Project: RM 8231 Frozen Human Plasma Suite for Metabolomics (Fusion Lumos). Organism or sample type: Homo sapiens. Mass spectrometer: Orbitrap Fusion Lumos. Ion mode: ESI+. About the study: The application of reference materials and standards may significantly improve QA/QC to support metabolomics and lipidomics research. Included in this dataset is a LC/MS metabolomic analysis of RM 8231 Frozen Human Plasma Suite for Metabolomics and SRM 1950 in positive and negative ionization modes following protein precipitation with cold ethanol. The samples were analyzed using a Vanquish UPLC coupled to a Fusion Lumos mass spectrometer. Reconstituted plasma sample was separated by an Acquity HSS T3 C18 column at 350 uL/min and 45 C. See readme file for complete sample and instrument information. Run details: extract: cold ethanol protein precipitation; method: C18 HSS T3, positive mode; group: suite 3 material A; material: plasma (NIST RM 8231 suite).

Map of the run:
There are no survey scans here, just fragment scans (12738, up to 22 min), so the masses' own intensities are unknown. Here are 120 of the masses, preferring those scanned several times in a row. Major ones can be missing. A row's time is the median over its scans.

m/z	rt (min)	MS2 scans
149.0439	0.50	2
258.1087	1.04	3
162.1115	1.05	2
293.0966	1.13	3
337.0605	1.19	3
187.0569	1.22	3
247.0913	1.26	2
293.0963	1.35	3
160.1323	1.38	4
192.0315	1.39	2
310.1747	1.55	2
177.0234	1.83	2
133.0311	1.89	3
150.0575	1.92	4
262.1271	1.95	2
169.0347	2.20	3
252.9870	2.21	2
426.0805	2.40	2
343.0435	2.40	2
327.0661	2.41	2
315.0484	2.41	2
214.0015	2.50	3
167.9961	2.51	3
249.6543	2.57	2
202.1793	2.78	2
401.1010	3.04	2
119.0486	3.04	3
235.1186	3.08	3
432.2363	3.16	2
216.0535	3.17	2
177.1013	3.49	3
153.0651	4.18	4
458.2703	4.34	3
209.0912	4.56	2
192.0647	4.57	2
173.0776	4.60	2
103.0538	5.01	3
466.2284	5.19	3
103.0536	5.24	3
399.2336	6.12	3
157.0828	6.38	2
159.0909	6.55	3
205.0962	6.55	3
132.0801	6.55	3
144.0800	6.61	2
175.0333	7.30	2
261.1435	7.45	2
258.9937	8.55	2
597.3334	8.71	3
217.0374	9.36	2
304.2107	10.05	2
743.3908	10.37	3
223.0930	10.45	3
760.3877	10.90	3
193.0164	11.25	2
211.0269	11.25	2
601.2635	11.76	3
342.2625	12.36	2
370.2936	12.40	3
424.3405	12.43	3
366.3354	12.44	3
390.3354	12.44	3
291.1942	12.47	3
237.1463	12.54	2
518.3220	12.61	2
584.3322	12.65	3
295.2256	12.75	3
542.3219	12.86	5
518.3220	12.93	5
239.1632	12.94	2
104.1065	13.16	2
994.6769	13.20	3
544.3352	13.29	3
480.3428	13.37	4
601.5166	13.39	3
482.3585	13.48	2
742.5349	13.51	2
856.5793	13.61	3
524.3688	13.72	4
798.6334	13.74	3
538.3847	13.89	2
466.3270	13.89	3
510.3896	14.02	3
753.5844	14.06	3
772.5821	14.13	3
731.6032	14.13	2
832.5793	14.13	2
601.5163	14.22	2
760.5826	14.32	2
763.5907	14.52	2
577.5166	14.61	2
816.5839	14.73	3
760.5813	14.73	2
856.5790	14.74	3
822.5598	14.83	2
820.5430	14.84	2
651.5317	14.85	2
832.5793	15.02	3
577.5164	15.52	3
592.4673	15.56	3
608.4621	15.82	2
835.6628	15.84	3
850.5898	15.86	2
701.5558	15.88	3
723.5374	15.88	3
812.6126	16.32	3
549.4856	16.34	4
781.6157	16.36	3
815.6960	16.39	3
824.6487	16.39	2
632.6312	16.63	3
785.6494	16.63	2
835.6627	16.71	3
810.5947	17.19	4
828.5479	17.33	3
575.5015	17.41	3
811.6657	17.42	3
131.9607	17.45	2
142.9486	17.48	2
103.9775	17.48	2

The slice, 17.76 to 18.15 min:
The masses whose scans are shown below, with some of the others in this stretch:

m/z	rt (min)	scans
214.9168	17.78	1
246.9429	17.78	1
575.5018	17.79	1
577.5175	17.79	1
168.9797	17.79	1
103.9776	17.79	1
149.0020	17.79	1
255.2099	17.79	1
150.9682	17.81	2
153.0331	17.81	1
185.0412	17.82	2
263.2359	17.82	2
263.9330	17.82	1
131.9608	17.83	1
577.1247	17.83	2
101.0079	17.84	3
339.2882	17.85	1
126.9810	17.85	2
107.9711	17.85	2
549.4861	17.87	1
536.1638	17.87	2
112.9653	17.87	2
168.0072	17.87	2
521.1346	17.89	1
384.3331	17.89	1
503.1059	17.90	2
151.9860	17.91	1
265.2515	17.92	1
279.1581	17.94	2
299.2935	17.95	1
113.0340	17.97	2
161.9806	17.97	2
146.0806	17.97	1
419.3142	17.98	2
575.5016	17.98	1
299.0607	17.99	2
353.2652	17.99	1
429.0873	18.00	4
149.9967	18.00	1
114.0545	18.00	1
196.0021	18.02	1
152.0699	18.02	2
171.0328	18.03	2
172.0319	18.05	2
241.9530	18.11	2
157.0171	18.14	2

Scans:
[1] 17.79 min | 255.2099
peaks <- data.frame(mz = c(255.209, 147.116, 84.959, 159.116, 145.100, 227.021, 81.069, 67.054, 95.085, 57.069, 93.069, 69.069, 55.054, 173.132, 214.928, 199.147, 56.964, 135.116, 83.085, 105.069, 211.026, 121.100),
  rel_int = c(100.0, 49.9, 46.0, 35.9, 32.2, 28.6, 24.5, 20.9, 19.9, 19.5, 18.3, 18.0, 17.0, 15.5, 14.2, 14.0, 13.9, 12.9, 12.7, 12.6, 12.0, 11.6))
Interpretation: Best ion formula, uncertain: C19H27+.
Structure candidates for C19H26 [M+H]+, most likely first: CC12C=CCC1C1=CC=C3CCCCC3(C)C1CC2, p=0.14; something else, p=0.86
Peak assignments: 55.054 = C4H7+; 57.069 = C4H9+ (C15H18 lost); 67.054 = C5H7+ (C14H20 lost); 69.069 = C5H9+ (C14H18 lost); 81.069 = C6H9+ (C13H18 lost); 83.085 = C6H11+ (C13H16 lost); 93.069 = C7H9+ (C12H18 lost); 95.085 = C7H11+ (C12H16 lost); 105.069 = C8H9+ (C11H18 lost); 121.100 = C9H13+ (C10H14 lost); 135.116 = C10H15+ (C9H12 lost); 145.100 = C11H13+ (C8H14 lost); 147.116 = C11H15+ (C8H12 lost); 159.116 = C12H15+ (C7H12 lost); 173.132 = C13H17+ (C6H10 lost); 199.147 = C15H19+ (C4H8 lost); 255.209 = C19H27+ precursor

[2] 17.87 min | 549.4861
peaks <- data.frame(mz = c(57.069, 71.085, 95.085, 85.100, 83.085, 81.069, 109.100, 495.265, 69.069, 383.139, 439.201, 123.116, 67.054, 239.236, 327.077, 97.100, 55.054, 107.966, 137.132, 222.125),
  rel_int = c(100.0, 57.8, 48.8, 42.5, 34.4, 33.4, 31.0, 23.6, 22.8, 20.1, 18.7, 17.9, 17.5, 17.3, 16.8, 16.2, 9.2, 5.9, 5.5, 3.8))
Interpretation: The ion is C35H65O4+.
Peak assignments: 55.054 = C4H7+; 57.069 = C4H9+; 67.054 = C5H7+; 69.069 = C5H9+; 71.085 = C5H11+; 81.069 = C6H9+; 83.085 = C6H11+; 85.100 = C6H13+; 95.085 = C7H11+; 97.100 = C7H13+; 109.100 = C8H13+; 123.116 = C9H15+; 137.132 = C10H17+; 239.236 = C16H31O+

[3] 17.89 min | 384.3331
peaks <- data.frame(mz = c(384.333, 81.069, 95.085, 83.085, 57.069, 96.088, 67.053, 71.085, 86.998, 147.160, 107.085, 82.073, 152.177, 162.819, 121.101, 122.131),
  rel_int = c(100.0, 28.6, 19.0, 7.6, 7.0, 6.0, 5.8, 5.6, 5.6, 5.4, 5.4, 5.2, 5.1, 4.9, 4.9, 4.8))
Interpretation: Best ion formula, uncertain: C27H43O+. What was isolated is the M+1 isotope of that ion.

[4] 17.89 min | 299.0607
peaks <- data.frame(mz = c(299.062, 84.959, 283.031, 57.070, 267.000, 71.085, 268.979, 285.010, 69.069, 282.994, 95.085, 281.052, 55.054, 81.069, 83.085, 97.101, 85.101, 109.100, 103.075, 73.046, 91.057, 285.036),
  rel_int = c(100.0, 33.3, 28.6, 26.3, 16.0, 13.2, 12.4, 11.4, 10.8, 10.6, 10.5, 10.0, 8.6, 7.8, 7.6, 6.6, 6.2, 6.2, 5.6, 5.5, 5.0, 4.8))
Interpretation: By mass alone: 97.101 C7H13+, 95.085 C7H11+, 85.101 C6H13+, 83.085 C6H11+, 81.069 C6H9+, 71.085 C5H11+, 69.069 C5H9+, 57.070 C4H9+, 55.054 C4H7+.

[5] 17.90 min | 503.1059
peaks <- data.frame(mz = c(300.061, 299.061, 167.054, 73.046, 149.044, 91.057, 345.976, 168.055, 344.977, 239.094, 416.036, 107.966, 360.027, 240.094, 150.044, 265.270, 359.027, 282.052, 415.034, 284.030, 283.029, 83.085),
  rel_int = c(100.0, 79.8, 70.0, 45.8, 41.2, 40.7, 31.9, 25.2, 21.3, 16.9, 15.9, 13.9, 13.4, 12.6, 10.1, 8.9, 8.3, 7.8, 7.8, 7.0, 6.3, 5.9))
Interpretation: Reads as siloxane background ion.

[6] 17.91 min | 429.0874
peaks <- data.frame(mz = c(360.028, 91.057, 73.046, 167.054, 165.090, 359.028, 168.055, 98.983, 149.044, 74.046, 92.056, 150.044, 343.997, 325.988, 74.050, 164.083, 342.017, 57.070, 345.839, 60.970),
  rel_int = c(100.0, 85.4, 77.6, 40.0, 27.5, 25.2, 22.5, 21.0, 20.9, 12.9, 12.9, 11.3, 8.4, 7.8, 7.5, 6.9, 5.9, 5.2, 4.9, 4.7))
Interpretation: Reads as siloxane background ion. This scan alone may not settle the call.

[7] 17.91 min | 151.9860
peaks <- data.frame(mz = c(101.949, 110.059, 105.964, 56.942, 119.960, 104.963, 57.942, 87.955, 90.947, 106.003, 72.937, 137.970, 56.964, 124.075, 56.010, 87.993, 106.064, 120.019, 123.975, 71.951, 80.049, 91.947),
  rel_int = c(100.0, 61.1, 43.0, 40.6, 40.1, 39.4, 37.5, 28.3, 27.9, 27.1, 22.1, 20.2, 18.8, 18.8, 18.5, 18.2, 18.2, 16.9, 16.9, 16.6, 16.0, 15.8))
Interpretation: Precursor loses CH4O to 119.960.

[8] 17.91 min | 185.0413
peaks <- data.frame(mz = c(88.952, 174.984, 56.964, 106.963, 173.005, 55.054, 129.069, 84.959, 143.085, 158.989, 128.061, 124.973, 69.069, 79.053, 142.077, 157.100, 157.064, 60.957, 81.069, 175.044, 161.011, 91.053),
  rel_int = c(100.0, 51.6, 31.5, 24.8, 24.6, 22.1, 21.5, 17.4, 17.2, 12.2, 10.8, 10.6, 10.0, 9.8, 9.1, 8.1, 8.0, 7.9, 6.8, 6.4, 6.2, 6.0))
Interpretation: Best ion formula, uncertain: C6H10NaO5+. This spectrum alone may not be enough to confirm it. Some main peaks are unassigned, so the spectrum may be mixed.

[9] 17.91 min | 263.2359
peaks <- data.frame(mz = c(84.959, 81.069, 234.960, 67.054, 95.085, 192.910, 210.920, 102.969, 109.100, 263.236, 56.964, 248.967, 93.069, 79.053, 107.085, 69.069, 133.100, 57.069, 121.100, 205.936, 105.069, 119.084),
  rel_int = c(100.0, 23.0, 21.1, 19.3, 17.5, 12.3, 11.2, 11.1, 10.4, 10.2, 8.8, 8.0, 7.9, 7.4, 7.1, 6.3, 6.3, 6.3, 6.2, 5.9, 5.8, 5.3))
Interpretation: The ion is C18H31O+. Some main peaks are unassigned, so the spectrum may be mixed.

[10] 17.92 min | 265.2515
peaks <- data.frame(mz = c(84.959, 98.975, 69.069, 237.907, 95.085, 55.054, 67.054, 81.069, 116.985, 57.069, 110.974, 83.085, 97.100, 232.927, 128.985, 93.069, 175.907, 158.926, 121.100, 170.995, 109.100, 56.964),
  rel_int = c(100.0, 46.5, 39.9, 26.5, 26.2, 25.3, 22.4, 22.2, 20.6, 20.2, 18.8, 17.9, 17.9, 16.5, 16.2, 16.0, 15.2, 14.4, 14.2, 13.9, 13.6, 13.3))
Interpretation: The ion is C18H33O+. Some main peaks are unassigned, so the spectrum may be mixed.

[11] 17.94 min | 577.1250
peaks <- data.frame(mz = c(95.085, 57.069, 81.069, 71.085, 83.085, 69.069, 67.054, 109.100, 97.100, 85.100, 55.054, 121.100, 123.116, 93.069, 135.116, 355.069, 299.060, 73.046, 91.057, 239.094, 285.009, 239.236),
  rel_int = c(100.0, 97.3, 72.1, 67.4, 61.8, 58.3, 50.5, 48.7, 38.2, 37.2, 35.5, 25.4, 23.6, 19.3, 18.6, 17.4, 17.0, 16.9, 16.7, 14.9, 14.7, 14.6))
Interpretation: By mass alone: 135.116 C10H15+, 123.116 C9H15+, 121.100 C9H13+, 109.100 C8H13+, 97.100 C7H13+, 95.085 C7H11+, 93.069 C7H9+, 85.100 C6H13+, 83.085 C6H11+, 81.069 C6H9+, 71.085 C5H11+, 69.069 C5H9+, 67.054 C5H7+, 57.069 C4H9+, 55.054 C4H7+.

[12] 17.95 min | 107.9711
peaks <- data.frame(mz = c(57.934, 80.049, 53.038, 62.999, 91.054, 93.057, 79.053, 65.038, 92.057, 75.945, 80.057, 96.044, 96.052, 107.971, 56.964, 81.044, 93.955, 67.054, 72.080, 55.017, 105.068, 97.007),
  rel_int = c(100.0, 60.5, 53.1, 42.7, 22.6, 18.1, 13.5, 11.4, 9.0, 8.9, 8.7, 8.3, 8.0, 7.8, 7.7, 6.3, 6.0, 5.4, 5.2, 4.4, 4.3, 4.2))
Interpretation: Probably not a sample metabolite as such: nickel adduct ion, NiCH6O2+. This scan alone may not settle the call.

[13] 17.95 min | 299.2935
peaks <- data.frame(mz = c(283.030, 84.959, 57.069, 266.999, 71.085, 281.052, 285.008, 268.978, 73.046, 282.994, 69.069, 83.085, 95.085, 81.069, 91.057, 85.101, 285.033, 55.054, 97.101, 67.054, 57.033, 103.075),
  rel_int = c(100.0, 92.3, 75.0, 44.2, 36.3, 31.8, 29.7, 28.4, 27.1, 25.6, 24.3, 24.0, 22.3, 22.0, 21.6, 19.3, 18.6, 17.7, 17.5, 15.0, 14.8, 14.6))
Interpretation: Ion C19H39O2+, likely [M+H]+ of C19H38O2; structure open.

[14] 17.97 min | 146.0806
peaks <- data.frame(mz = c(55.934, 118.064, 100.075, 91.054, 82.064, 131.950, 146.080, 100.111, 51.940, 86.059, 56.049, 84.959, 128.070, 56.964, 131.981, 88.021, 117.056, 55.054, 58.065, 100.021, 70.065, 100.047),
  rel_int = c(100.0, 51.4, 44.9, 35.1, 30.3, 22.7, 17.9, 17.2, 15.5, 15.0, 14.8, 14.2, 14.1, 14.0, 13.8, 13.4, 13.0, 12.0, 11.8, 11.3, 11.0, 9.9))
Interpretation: The ion is C6H12NO3+. This ion alone may not settle the call. Some main peaks are unassigned, so the spectrum may be mixed.

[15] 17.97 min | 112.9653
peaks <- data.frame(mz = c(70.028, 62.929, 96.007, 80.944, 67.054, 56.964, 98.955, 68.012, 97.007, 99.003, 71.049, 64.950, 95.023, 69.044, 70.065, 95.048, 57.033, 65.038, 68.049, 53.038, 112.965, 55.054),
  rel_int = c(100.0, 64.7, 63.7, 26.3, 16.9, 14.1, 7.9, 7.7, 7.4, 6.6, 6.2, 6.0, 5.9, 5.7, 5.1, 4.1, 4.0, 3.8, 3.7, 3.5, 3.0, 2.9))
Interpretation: Unassigned.

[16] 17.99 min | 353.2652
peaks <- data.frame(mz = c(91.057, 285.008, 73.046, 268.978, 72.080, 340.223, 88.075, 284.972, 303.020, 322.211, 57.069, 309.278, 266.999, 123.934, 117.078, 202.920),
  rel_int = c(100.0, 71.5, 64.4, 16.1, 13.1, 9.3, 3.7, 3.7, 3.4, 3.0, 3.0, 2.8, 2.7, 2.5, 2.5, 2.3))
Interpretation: Reads as siloxane background ion.

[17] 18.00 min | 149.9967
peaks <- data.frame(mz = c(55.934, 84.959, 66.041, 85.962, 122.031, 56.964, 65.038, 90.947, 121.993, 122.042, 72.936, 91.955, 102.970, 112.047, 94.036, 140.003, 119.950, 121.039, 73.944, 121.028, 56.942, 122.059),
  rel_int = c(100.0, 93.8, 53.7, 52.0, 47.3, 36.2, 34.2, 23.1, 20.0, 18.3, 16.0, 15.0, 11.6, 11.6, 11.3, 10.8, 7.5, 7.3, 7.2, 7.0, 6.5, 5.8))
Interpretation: Reads as inorganic or metal-containing ion.

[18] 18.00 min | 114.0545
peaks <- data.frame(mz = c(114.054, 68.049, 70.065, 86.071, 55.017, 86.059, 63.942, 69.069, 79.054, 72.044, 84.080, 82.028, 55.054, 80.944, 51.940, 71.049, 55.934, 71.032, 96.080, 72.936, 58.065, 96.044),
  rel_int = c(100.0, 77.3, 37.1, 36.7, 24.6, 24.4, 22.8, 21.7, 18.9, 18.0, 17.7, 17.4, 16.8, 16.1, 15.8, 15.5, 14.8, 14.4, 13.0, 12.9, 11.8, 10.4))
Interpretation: Ion C5H8NO2+, likely [M+H]+ of C5H7NO2; structure open.
Peak assignments: 55.017 = C3H3O+ (C2H5NO lost); 55.054 = C4H7+ (CHNO2 lost); 58.065 = C3H8N+ (C2O2 lost); 68.049 = C4H6N+ (CH2O2 lost); 70.065 = C4H8N+ (CO2 lost); 71.049 = C4H7O+ (HNCO lost); 72.044 = C3H6NO+ (C2H2O lost); 82.028 = C4H4NO+ (CH4O lost); 86.059 = C4H8NO+ (CO lost); 96.044 = C5H6NO+ (H2O lost); 114.054 = C5H8NO2+ precursor

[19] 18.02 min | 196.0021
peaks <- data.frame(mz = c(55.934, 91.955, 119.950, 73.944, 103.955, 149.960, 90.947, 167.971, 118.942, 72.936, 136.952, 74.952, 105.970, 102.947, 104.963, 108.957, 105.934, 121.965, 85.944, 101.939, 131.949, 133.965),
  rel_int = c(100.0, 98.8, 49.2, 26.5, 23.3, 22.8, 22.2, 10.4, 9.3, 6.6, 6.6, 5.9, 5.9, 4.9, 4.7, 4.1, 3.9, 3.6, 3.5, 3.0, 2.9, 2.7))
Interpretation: Reads as inorganic or metal-containing ion.

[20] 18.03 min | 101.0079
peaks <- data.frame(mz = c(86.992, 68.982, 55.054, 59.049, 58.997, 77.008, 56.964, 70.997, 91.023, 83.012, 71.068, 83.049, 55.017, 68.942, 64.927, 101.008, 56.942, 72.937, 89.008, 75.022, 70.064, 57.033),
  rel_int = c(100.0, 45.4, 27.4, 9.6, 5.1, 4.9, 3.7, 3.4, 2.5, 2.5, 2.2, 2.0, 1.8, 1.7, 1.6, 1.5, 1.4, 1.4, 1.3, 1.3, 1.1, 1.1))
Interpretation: Probably not a sample metabolite as such: magnesium adduct ion, MgC2H5O3+.

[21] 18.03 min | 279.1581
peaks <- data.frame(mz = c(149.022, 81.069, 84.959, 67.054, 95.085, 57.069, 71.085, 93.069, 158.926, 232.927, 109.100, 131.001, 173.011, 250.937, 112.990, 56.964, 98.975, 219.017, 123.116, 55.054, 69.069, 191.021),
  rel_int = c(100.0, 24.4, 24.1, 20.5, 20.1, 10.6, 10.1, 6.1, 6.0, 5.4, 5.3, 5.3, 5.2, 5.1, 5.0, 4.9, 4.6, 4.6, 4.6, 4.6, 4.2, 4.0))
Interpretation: Ion C16H23O4+, likely [M+H]+ of C16H22O4; structure open. Class: Benzene and substituted derivatives.
Structure candidates for C16H22O4 [M+H]+, most likely first: Dibutyl phthalate, CCCCOC(=O)c1ccccc1C(=O)OCCCC, p=0.15; Diisobutyl phthalate, CC(C)COC(=O)c1ccccc1C(=O)OCC(C)C, p=0.04; something else, p=0.81
Peak assignments: 55.054 = C4H7+; 57.069 = C4H9+; 67.054 = C5H7+; 69.069 = C5H9+; 71.085 = C5H11+; 81.069 = C6H9+ (C10H14O4 lost); 93.069 = C7H9+ (C9H14O4 lost); 95.085 = C7H11+ (C9H12O4 lost); 109.100 = C8H13+ (C8H10O4 lost); 123.116 = C9H15+ (C7H8O4 lost); 149.022 = C8H5O3+ (C8H18O lost)

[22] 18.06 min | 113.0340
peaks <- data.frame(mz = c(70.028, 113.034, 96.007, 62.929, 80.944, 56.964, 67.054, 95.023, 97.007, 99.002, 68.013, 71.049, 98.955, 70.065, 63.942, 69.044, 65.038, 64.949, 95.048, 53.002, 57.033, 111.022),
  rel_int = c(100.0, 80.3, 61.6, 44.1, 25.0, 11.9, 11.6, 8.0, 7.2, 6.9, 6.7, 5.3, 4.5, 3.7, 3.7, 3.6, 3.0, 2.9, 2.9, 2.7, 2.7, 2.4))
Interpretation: [M+H]+ of C4H4N2O2; probably Uracil, O=c1cc[nH]c(=O)[nH]1 or a near isomer. Class: Diazines.
Structure candidates for C4H4N2O2 [M+H]+, most likely first: Uracil, O=c1cc[nH]c(=O)[nH]1, p=0.40; something else, p=0.60
Peak assignments: 68.013 = C3H2NO+ (CH3NO lost); 70.028 = C3H4NO+ (HNCO lost); 95.023 = C4H3N2O+ (H2O lost); 96.007 = C4H2NO2+ (NH3 lost); 113.034 = C4H5N2O2+ precursor

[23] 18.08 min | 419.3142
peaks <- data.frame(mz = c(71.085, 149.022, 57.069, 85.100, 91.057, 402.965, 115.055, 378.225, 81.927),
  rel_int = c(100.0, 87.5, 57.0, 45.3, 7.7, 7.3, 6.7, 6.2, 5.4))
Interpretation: Ranked ion formulas (unconfirmed): C26H43O4+, score 0.82. Top candidate: [M+H]+ of C26H42O4. Under C26H43O4+: assigned product ions: 149.022 C8H5O3+, 85.100 C6H13+, 71.085 C5H11+, 57.069 C4H9+.

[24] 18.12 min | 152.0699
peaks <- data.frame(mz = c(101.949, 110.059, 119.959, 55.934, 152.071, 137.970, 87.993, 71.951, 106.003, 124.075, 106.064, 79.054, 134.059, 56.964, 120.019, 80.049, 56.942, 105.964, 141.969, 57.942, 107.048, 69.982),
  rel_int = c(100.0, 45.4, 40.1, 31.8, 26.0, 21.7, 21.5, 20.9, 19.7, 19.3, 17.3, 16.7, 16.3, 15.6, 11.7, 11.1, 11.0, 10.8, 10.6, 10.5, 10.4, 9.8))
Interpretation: Precursor loses H2O to 134.059, CO to 124.075, C2H2O to 110.059, CH2O2 to 106.064. By mass alone: 124.075 C7H10NO+, 110.059 C6H8NO+, 107.048 C7H7O+, 106.064 C7H8N+, 80.049 C5H6N+, 79.054 C6H7+.

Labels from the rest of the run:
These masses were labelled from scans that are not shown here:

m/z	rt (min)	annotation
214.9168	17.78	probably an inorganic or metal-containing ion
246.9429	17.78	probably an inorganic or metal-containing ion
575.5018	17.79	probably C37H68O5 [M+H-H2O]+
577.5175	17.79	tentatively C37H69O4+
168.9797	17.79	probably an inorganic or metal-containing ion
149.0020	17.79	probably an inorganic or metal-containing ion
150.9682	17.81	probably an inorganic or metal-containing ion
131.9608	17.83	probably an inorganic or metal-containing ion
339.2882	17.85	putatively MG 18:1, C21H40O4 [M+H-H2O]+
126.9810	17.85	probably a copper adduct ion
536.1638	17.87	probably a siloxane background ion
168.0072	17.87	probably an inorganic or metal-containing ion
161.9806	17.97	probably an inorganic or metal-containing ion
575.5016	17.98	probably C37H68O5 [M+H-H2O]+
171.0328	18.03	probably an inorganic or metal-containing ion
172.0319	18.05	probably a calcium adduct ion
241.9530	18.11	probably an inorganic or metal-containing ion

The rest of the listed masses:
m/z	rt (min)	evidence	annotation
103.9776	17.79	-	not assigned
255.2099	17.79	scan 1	tentatively C19H27+
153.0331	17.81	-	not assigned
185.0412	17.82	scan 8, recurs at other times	tentatively C6H10NaO5+ (the spectrum may be mixed) (perhaps background, or a peak's tail)
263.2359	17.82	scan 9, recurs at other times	probably C18H31O+ (the spectrum may be mixed) (perhaps background, or a peak's tail)
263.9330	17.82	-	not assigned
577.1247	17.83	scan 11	not assigned
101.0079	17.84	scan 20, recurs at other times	probably a magnesium adduct ion (perhaps background, or a peak's tail)
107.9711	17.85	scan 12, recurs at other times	probably a nickel adduct ion (perhaps background, or a peak's tail)
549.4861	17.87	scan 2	C35H65O4+
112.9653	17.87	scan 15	not assigned
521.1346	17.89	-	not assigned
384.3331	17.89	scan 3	perhaps an isotope peak of C27H43O+
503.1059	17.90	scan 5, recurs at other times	probably a siloxane background ion (perhaps background, or a peak's tail)
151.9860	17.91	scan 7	not assigned
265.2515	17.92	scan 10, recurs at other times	probably C18H33O+ (the spectrum may be mixed) (perhaps background, or a peak's tail)
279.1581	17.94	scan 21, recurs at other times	probably C16H22O4 [M+H]+ (perhaps background, or a peak's tail)
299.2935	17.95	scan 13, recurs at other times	probably C19H38O2 [M+H]+ (perhaps background, or a peak's tail)
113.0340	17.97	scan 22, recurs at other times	likely Uracil or an isomer, C4H4N2O2 [M+H]+ (perhaps background, or a peak's tail)
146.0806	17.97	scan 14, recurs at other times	probably C6H12NO3+ (the spectrum may be mixed) (perhaps background, or a peak's tail)
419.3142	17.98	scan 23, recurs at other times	not assigned (perhaps background, or a peak's tail)
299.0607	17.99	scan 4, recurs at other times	not assigned (perhaps background, or a peak's tail)
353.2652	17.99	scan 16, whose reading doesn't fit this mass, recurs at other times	not assigned (perhaps background, or a peak's tail)
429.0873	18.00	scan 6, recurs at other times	probably a siloxane background ion (perhaps background, or a peak's tail)
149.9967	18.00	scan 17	probably an inorganic or metal-containing ion
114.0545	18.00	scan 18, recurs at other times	probably C5H7NO2 [M+H]+ (perhaps background, or a peak's tail)
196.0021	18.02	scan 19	probably an inorganic or metal-containing ion
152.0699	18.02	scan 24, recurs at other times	not assigned (perhaps background, or a peak's tail)
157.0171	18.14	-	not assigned